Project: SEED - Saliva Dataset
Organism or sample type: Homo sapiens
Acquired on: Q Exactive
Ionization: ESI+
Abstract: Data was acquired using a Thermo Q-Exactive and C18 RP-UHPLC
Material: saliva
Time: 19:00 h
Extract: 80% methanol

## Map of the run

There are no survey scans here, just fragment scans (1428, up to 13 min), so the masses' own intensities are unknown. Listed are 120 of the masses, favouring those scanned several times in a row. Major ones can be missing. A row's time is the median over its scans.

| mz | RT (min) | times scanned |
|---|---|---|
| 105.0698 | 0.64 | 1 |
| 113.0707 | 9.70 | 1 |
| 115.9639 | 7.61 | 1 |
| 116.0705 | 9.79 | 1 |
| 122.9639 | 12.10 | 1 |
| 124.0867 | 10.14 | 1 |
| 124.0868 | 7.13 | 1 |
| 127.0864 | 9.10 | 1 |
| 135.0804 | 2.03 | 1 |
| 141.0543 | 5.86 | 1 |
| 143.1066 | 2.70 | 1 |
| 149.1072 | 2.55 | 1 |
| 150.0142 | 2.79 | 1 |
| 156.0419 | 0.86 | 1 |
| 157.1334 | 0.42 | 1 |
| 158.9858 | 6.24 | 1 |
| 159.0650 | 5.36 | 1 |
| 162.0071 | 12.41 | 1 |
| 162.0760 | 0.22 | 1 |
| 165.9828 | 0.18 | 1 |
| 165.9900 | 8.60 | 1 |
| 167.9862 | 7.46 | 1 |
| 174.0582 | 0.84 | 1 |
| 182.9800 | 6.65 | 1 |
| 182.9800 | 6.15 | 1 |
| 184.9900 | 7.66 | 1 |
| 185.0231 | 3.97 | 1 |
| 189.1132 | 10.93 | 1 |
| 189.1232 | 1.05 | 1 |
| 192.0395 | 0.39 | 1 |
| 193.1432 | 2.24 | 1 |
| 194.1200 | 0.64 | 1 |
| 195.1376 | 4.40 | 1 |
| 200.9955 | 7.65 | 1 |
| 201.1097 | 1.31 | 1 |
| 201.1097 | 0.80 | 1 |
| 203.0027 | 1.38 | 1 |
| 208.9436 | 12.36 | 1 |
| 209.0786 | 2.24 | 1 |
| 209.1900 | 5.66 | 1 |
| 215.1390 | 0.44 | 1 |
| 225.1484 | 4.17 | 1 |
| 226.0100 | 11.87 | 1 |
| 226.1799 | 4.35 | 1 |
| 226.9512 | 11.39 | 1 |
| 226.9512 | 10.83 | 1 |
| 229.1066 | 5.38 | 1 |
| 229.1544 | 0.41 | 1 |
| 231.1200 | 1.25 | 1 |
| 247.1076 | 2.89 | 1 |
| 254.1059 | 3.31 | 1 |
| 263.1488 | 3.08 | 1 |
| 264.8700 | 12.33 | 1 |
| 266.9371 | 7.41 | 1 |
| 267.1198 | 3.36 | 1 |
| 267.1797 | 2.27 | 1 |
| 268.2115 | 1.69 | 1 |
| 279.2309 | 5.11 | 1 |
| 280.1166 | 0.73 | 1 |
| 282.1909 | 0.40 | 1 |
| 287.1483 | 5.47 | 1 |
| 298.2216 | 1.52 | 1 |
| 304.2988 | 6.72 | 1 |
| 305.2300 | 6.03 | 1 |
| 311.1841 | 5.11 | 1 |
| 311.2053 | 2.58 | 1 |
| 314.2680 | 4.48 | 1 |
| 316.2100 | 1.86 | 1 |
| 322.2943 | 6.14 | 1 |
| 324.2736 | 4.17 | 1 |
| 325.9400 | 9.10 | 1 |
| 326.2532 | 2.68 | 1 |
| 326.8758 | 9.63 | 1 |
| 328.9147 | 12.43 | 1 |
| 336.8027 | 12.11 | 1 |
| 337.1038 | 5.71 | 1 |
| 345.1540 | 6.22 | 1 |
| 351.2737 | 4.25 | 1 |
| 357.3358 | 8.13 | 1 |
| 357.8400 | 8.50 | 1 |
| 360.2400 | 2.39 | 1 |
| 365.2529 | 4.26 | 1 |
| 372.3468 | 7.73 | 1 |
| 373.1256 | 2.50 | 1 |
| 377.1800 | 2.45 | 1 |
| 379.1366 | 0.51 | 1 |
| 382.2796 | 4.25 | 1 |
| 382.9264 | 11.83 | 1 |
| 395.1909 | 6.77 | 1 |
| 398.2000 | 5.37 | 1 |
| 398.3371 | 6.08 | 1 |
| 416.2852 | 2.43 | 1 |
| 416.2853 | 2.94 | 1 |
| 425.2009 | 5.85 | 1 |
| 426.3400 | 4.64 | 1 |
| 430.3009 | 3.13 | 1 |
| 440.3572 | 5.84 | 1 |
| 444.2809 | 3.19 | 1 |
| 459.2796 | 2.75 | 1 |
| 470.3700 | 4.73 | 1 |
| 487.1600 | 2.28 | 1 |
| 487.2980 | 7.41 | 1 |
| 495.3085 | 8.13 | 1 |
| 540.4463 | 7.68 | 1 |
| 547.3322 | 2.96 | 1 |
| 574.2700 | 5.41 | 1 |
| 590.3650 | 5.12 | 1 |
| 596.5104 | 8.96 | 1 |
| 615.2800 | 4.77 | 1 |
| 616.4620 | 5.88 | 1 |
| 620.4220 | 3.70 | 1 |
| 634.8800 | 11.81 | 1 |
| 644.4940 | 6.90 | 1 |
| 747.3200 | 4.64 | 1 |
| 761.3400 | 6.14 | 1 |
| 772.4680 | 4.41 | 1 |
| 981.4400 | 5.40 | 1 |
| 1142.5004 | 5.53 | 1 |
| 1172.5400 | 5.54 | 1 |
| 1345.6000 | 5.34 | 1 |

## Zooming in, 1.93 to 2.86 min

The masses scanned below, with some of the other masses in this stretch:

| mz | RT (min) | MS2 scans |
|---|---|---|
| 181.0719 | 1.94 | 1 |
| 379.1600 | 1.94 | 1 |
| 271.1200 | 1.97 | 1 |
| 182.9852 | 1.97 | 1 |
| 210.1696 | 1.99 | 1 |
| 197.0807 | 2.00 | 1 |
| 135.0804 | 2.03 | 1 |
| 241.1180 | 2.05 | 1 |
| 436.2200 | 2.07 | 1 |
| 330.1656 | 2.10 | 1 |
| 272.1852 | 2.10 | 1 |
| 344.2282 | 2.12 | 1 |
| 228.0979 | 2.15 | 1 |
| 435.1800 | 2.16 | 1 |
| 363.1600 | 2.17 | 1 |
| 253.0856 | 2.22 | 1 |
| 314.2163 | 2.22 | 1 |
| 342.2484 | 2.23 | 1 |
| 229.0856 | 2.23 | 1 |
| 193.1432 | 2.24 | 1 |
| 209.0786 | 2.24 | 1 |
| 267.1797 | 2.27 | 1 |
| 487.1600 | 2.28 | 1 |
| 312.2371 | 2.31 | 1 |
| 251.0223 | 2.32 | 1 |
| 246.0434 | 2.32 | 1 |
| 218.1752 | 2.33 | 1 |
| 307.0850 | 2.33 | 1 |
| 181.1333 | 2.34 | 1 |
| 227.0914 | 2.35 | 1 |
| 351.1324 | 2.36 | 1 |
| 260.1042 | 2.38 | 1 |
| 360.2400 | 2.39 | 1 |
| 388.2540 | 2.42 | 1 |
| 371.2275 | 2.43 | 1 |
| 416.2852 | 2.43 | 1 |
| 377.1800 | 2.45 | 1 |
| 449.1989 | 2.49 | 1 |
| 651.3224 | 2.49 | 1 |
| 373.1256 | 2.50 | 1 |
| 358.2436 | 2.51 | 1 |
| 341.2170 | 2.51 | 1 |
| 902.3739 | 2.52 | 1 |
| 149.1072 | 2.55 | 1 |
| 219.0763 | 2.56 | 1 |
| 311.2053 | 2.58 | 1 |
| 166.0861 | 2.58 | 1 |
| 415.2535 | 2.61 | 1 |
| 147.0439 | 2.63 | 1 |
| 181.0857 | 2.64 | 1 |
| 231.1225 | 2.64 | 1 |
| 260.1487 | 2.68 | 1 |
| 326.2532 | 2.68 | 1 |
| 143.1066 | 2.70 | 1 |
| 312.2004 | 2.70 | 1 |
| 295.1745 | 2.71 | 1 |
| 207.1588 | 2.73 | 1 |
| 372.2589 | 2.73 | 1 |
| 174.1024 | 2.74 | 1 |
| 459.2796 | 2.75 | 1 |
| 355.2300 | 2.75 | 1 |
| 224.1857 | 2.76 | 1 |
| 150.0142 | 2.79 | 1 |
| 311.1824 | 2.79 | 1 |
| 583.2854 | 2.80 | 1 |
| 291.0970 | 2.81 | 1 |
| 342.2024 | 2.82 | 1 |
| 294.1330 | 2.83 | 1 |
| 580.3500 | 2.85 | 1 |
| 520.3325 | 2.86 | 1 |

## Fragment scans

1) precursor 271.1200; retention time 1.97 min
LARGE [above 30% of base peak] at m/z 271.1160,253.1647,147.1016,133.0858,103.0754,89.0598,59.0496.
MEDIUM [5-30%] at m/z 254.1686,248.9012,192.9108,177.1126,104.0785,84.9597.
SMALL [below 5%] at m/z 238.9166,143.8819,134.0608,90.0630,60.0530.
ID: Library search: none. No confident formula. Fragments with one fitting formula: 147.1016 C7H15O3+, 133.0858 C6H13O3+, 103.0754 C5H11O2+, 89.0598 C4H9O2+, 59.0496 C3H7O+.

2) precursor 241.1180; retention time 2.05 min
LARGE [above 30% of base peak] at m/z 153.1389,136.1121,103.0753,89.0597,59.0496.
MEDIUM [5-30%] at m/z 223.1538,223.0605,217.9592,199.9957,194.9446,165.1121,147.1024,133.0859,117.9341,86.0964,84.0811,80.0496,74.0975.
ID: Ion formula probably C11H17N2O4+. Confidence 0.79.
Peak assignments:
m/z 59.0496 C3H7O+
m/z 80.0496 C5H6N+
m/z 84.0811 C5H10N+
m/z 86.0964 C5H12N+
m/z 89.0597 C4H9O2+
m/z 103.0753 C5H11O2+
m/z 133.0859 C6H13O3+
m/z 136.1121 C9H14N+
m/z 147.1024 C7H15O3+ (C4H2N2O lost)
m/z 153.1389 C9H17N2+ (C2O4 lost)

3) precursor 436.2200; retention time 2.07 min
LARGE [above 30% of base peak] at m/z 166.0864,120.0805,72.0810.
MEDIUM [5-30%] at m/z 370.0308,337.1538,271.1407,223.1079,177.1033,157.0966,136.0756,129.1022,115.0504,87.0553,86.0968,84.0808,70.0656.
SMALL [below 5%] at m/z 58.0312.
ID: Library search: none. No confident formula. Fragments with one fitting formula: 166.0864 C9H12NO2+, 136.0756 C8H10NO+, 129.1022 C6H13N2O+, 120.0805 C8H10N+, 115.0504 C4H7N2O2+, 87.0553 C3H7N2O+, 86.0968 C5H12N+, 84.0808 C5H10N+, 72.0810 C4H10N+, 70.0656 C4H8N+.

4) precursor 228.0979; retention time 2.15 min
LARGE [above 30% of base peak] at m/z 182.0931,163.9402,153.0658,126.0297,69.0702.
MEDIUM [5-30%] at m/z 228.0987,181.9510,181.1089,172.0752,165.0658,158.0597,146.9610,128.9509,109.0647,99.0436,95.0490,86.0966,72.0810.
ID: Ion formula probably C9H14N3O4+. Confidence 0.70.
Peak assignments:
m/z 69.0702 C5H9+
m/z 72.0810 C4H10N+
m/z 86.0966 C5H12N+
m/z 95.0490 C6H7O+
m/z 99.0436 C5H7O2+
m/z 109.0647 C7H9O+
m/z 126.0297 C4H4N3O2+
m/z 153.0658 C7H9N2O2+ (C2H5NO2 lost)
m/z 165.0658 C8H9N2O2+ (CH5NO2 lost)
m/z 182.0931 C8H12N3O2+ (CH2O2 lost)
m/z 228.0987 precursor

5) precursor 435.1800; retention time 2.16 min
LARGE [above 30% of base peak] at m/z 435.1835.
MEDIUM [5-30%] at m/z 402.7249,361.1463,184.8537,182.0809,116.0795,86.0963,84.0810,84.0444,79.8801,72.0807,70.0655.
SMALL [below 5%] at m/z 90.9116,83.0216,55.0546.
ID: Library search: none. No confident formula. Fragments with one fitting formula: 86.0963 C5H12N+, 84.0810 C5H10N+, 84.0444 C4H6NO+, 72.0807 C4H10N+, 70.0655 C4H8N+, 55.0546 C4H7+.

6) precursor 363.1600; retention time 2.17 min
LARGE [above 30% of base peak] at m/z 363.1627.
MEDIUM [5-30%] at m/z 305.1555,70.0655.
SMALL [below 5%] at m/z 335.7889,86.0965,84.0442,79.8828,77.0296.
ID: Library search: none. No confident formula. Fragments with one fitting formula: 86.0965 C5H12N+, 84.0442 C4H6NO+, 70.0655 C4H8N+.

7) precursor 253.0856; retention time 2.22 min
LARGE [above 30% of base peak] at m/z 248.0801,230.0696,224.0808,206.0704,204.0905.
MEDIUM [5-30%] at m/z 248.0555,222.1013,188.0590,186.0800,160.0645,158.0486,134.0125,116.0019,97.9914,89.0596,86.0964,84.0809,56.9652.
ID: Probably not a sample metabolite as such: calcium adduct ion, CaC10H17N2O3+. Confidence 0.87.

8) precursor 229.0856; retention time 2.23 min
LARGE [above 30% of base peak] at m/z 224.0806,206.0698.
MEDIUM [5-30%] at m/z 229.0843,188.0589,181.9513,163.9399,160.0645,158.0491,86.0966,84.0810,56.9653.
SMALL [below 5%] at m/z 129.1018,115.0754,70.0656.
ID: Probably not a sample metabolite as such: calcium adduct ion, CaC8H17N2O3+. Confidence 0.58.

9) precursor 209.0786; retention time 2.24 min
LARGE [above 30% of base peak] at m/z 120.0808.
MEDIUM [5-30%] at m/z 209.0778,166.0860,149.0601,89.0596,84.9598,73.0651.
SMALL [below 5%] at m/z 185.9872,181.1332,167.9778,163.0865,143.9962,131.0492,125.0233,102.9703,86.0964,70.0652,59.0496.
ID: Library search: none. No confident formula. Fragments with one fitting formula: 89.0596 C4H9O2+, 73.0651 C4H9O+.

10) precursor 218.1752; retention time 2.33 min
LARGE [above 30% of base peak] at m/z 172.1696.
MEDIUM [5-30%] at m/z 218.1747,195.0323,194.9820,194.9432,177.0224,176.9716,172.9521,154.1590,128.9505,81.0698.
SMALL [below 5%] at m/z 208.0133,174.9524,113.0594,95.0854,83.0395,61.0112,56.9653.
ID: Ion formula probably C11H24NO3+. Confidence 0.79.
Structure candidates for C11H23NO3 [M+H]+, most likely first:
2-(6-hydroxyhexylamino)-3-methylbutanoic acid, CC(C)C(NCCCCCCO)C(=O)O: 0.05
2-(5-hydroxypentylamino)-4-methylpentanoic acid, CC(C)CC(NCCCCCO)C(=O)O: 0.05
not listed: 0.90
Peak assignments:
m/z 81.0698 C6H9+
m/z 95.0854 C7H11+
m/z 113.0594 C6H9O2+
m/z 154.1590 C10H20N+ (CH2O2 + H2O lost)
m/z 172.1696 C10H22NO+ (CH2O2 lost)
m/z 218.1747 precursor

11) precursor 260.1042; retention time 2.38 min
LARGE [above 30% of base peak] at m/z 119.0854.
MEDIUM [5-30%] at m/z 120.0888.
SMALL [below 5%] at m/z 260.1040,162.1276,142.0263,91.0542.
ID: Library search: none. Formula candidates: C11H19NO4P+, score 0.65. If C11H19NO4P+: assigned ions: 162.1276 C11H16N+, 119.0854 C9H11+. Precursor loses C2H8NO4P to 119.0854.

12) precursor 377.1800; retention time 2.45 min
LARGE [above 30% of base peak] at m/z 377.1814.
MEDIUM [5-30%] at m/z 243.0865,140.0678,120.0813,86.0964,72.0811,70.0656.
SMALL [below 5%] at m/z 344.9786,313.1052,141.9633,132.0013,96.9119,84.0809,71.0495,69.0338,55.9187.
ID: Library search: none. No confident formula. Fragments with one fitting formula: 120.0813 C8H10N+, 86.0964 C5H12N+, 84.0809 C5H10N+, 72.0811 C4H10N+, 71.0495 C4H7O+, 70.0656 C4H8N+, 69.0338 C4H5O+.

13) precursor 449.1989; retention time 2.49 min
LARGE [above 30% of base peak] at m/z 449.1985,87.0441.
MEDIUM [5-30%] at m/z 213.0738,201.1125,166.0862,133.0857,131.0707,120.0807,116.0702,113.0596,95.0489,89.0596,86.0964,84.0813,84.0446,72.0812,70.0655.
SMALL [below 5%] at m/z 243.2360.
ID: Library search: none. No confident formula. Fragments with one fitting formula: 133.0857 C6H13O3+, 131.0707 C6H11O3+, 120.0807 C8H10N+, 116.0702 C5H10NO2+, 113.0596 C6H9O2+, 95.0489 C6H7O+, 89.0596 C4H9O2+, 87.0441 C4H7O2+, 86.0964 C5H12N+, 84.0813 C5H10N+, 84.0446 C4H6NO+, 72.0812 C4H10N+, 70.0655 C4H8N+.

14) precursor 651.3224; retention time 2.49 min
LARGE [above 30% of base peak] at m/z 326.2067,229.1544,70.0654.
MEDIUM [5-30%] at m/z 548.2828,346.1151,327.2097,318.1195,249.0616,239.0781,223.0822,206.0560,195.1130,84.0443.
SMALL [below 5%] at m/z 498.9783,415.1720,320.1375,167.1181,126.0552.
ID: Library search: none. No confident formula. Fragments with one fitting formula: 84.0443 C4H6NO+, 70.0654 C4H8N+.

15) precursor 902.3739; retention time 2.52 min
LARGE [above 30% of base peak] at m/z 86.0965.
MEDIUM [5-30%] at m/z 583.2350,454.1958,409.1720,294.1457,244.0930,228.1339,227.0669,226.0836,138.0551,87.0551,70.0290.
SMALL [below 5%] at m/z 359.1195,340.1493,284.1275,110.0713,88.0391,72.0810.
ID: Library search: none. No confident formula. Fragments with one fitting formula: 138.0551 C7H8NO2+, 87.0551 C3H7N2O+, 86.0965 C5H12N+, 70.0290 C3H4NO+.

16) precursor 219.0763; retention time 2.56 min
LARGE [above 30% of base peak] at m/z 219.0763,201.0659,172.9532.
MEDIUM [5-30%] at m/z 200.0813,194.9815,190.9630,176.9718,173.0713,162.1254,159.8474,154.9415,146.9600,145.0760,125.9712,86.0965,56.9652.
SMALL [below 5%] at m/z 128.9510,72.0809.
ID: C11H11N2O3+; most likely C11H10N2O3 as [M+H]+. No structure assigned.

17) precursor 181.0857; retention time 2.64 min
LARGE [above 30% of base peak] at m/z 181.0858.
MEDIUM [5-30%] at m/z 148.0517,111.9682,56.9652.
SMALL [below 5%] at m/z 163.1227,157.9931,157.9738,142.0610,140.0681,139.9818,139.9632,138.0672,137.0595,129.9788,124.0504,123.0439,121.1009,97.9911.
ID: C10H13O3+; most likely C10H12O3 as [M+H]+. No structure assigned. Confidence 0.82.
Peak assignments:
m/z 123.0439 C7H7O2+ (C3H6O lost)
m/z 137.0595 C8H9O2+ (C2H4O lost)
m/z 138.0672 C8H10O2+•
m/z 148.0517 C9H8O2+•
m/z 181.0858 precursor

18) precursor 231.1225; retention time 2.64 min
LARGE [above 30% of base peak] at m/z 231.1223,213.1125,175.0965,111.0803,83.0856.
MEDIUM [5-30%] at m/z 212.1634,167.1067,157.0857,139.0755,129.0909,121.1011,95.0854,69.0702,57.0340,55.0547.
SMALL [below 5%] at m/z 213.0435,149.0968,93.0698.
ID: C11H19O5+; most likely C11H18O5 as [M+H]+. No structure assigned. Confidence 0.87.
Structure candidates for C11H18O5 [M+H]+, most likely first:
8-(oxiran-2-ylmethoxy)-8-oxooctanoic acid, O=C(O)CCCCCCC(=O)OCC1CO1: 0.28
not listed: 0.72
Peak assignments:
m/z 55.0547 C4H7+
m/z 57.0340 C3H5O+
m/z 69.0702 C5H9+
m/z 83.0856 C6H11+
m/z 93.0698 C7H9+
m/z 95.0854 C7H11+
m/z 111.0803 C7H11O+
m/z 121.1011 C9H13+
m/z 129.0909 C7H13O2+
m/z 139.0755 C8H11O2+ (C3H8O3 lost)
m/z 149.0968 C10H13O+
m/z 157.0857 C8H13O3+ (C3H6O2 lost)
m/z 167.1067 C10H15O2+ (CH2O2 + H2O lost)
m/z 175.0965 C8H15O4+ (C3H4O lost)
m/z 213.1125 C11H17O4+ (H2O lost)
m/z 231.1223 precursor

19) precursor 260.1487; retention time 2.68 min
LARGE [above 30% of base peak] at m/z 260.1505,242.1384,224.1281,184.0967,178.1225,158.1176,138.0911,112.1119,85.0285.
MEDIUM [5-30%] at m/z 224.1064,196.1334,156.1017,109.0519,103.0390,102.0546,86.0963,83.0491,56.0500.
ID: C12H22NO5+; most likely C12H21NO5 as [M+H]+. No structure assigned. Confidence 0.94.
Peak assignments:
m/z 56.0500 C3H6N+
m/z 83.0491 C5H7O+
m/z 85.0285 C4H5O2+
m/z 86.0963 C5H12N+
m/z 102.0546 C4H8NO2+
m/z 103.0390 C4H7O3+
m/z 109.0519 C6H7NO+•
m/z 112.1119 C7H14N+
m/z 138.0911 C8H12NO+
m/z 156.1017 C8H14NO2+
m/z 158.1176 C8H16NO2+
m/z 178.1225 C11H16NO+
m/z 184.0967 C9H14NO3+ (C3H8O2 lost)
m/z 196.1334 C11H18NO2+ (CH2O2 + H2O lost)
m/z 224.1281 C12H18NO3+ (2 H2O lost)
m/z 242.1384 C12H20NO4+ (H2O lost)
m/z 260.1505 precursor

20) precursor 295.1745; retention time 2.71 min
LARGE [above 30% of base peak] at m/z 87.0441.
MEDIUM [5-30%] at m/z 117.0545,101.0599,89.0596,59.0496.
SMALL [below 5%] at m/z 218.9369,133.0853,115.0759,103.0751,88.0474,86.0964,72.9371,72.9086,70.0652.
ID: C13H27O7+; most likely C13H26O7 as [M+H]+. No structure assigned. Confidence 0.94.
Peak assignments:
m/z 59.0496 C3H7O+
m/z 87.0441 C4H7O2+
m/z 89.0596 C4H9O2+
m/z 101.0599 C5H9O2+
m/z 117.0545 C5H9O3+

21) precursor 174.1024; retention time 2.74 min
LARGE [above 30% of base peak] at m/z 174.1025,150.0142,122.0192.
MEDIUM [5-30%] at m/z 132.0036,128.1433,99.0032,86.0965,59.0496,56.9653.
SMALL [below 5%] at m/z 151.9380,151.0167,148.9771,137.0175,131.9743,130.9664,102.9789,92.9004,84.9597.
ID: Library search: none. No confident formula.

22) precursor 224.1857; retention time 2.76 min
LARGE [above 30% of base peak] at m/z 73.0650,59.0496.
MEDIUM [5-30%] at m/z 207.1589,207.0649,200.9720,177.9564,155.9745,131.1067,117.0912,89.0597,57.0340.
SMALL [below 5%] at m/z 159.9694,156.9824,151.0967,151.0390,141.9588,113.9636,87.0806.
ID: C10H26NO4+; most likely C10H22O4 as [M+NH4]+. No structure assigned. Confidence 0.98. Class: Organooxygen compounds.
Structure candidates for C10H22O4 [M+NH4]+, most likely first:
COCC(C)OCC(C)OCC(C)O: 0.10
3-[3-(3-methoxypropoxy)propoxy]propan-1-ol, COCCCOCCCOCCCO: 0.09
not listed: 0.81
Peak assignments:
m/z 57.0340 C3H5O+
m/z 59.0496 C3H7O+
m/z 73.0650 C4H9O+
m/z 87.0806 C5H11O+
m/z 89.0597 C4H9O2+
m/z 117.0912 C6H13O2+
m/z 131.1067 C7H15O2+
m/z 207.1589 C10H23O4+ (NH3 lost)

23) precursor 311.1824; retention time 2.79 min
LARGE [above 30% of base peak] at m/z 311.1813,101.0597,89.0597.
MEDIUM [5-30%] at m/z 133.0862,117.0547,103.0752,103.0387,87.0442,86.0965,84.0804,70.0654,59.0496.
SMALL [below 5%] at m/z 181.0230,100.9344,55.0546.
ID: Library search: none. No confident formula. Fragments with one fitting formula: 133.0862 C6H13O3+, 117.0547 C5H9O3+, 103.0752 C5H11O2+, 103.0387 C4H7O3+, 101.0597 C5H9O2+, 89.0597 C4H9O2+, 87.0442 C4H7O2+, 86.0965 C5H12N+, 84.0804 C5H10N+, 70.0654 C4H8N+, 59.0496 C3H7O+, 55.0546 C4H7+.

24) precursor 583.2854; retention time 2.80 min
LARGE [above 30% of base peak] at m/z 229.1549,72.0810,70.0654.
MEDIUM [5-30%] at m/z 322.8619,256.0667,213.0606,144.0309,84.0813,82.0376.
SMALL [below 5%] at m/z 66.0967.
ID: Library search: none. Formula candidates: C28H43N2O11+, score 0.34. Fragments with one fitting formula: 84.0813 C5H10N+, 72.0810 C4H10N+, 70.0654 C4H8N+.

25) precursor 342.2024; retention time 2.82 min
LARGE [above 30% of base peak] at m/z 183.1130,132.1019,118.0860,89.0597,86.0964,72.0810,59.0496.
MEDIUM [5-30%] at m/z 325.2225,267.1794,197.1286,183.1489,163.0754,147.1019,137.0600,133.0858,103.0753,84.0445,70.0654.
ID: Ion formula probably C16H28N3O5+. Confidence 0.51.
Peak assignments:
m/z 59.0496 C3H7O+
m/z 70.0654 C4H8N+
m/z 72.0810 C4H10N+
m/z 84.0445 C4H6NO+
m/z 86.0964 C5H12N+
m/z 89.0597 C4H9O2+
m/z 103.0753 C5H11O2+
m/z 118.0860 C5H12NO2+
m/z 132.1019 C6H14NO2+
m/z 133.0858 C6H13O3+
m/z 137.0600 C8H9O2+
m/z 147.1019 C7H15O3+
m/z 163.0754 C10H11O2+
m/z 183.1130 C9H15N2O2+
m/z 183.1489 C10H19N2O+
m/z 197.1286 C10H17N2O2+

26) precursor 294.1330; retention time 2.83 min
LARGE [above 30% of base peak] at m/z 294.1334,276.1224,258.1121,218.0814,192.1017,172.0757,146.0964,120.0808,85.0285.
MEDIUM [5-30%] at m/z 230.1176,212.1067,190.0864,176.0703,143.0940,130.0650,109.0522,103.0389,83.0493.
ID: C15H20NO5+; most likely C15H19NO5 as [M+H]+. No structure assigned. Confidence 0.93. Class: Carboxylic acids and derivatives.
Peak assignments:
m/z 83.0493 C5H7O+
m/z 85.0285 C4H5O2+
m/z 103.0389 C4H7O3+
m/z 109.0522 C6H7NO+•
m/z 120.0808 C8H10N+
m/z 130.0650 C9H8N+
m/z 146.0964 C10H12N+
m/z 172.0757 C11H10NO+
m/z 176.0703 C10H10NO2+
m/z 190.0864 C11H12NO2+
m/z 192.1017 C11H14NO2+
m/z 212.1067 C14H14NO+
m/z 218.0814 C12H12NO3+ (C3H8O2 lost)
m/z 230.1176 C14H16NO2+ (CH2O2 + H2O lost)
m/z 258.1121 C15H16NO3+ (2 H2O lost)
m/z 276.1224 C15H18NO4+ (H2O lost)
m/z 294.1334 precursor

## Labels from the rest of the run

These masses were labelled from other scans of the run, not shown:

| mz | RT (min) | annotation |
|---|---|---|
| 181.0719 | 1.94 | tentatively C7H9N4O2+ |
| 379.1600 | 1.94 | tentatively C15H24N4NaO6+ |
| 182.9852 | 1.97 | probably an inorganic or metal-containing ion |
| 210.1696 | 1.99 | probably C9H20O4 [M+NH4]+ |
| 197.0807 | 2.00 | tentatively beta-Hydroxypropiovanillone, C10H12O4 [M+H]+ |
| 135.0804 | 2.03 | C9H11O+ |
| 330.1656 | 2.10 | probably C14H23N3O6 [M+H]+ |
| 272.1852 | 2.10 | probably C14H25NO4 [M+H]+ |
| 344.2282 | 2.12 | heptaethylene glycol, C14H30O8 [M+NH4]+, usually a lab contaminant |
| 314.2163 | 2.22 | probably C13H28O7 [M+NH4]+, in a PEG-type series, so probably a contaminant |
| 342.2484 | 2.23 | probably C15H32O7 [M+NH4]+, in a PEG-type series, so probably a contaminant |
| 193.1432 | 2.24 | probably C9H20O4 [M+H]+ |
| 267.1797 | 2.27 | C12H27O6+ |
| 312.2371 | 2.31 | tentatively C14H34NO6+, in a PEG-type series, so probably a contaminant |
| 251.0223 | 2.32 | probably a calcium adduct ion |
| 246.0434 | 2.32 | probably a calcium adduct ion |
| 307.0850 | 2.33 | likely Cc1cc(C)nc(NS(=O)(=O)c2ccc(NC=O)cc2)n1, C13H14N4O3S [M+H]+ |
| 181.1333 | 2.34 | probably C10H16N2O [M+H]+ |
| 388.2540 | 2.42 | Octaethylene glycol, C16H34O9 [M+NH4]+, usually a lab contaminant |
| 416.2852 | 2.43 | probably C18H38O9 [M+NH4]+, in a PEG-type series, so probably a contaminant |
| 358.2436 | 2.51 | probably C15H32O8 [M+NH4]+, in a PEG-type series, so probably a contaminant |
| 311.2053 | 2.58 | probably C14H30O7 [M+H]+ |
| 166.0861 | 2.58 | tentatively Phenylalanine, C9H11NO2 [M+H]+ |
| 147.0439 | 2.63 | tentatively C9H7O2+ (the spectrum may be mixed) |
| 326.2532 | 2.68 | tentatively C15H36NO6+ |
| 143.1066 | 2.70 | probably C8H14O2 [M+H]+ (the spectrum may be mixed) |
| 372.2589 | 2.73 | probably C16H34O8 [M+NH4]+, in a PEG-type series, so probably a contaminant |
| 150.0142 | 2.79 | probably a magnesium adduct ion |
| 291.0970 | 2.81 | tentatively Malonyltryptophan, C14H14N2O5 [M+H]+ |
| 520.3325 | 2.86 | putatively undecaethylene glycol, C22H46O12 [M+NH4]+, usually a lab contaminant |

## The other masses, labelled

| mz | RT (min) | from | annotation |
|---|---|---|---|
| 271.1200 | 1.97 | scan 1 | no label |
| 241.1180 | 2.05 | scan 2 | tentatively C11H17N2O4+ |
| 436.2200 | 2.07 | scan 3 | no label |
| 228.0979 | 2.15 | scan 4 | tentatively C9H14N3O4+ |
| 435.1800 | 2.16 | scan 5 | no label |
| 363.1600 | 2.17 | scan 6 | no label |
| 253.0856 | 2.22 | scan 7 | probably a calcium adduct ion |
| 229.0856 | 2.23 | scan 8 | probably a calcium adduct ion |
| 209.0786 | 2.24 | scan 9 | no label |
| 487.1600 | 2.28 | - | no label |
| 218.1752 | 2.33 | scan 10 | tentatively C11H24NO3+ |
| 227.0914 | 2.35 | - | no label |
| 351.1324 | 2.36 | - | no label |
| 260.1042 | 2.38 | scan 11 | no label |
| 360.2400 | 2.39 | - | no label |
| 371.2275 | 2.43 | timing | probably [M+H]+ of the molecule that gives 388.2540 (Octaethylene glycol), usually a lab contaminant |
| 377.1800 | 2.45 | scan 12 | no label |
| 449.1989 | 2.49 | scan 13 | no label |
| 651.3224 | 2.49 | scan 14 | no label |
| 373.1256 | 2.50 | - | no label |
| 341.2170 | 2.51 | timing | probably [M+H]+ of the molecule that gives 358.2436 (C15H32O8), in a PEG-type series, so probably a contaminant |
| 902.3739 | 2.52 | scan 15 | no label |
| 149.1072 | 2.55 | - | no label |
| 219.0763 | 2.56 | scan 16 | probably C11H10N2O3 [M+H]+ |
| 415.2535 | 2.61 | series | probably an ethoxylated polymer, one of a series 44.026 Da apart in neutral mass |
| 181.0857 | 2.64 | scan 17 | probably C10H12O3 [M+H]+ |
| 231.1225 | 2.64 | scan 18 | probably C11H18O5 [M+H]+ |
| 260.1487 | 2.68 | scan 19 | probably C12H21NO5 [M+H]+ |
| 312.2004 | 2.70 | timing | probably [M+NH4]+ of the molecule that gives 295.1745 (C13H26O7) |
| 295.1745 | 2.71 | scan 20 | probably C13H26O7 [M+H]+ |
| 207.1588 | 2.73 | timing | probably [M+H]+ of the molecule that gives 224.1857 (C10H22O4), in a PEG-type series, so probably a contaminant |
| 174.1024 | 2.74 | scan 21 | no label |
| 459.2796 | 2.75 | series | probably an ethoxylated polymer, one of a series 44.026 Da apart in neutral mass |
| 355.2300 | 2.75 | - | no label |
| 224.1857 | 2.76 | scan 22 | probably C10H22O4 [M+NH4]+, in a PEG-type series, so probably a contaminant |
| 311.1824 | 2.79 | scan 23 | no label |
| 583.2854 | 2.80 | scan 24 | no label |
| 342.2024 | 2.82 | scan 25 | tentatively C16H28N3O5+ |
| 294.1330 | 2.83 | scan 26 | probably C15H19NO5 [M+H]+ |
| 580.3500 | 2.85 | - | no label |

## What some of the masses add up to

- At 2.42 min, 2 masses probably come from one molecule, Octaethylene glycol (C16H34O9), usually a lab contaminant: 388.2540 [M+NH4]+ and 371.2275 [M+H]+.
- At 2.51 min, 2 masses probably come from one molecule, C15H32O8, in a PEG-type series, so probably a contaminant: 358.2436 [M+NH4]+ and 341.2170 [M+H]+.
- At 2.71 min, 2 masses probably come from one molecule, C13H26O7: 295.1745 [M+H]+ and 312.2004 [M+NH4]+.
- At 2.76 min, 2 masses probably come from one molecule, C10H22O4, in a PEG-type series, so probably a contaminant: 224.1857 [M+NH4]+ and 207.1588 [M+H]+.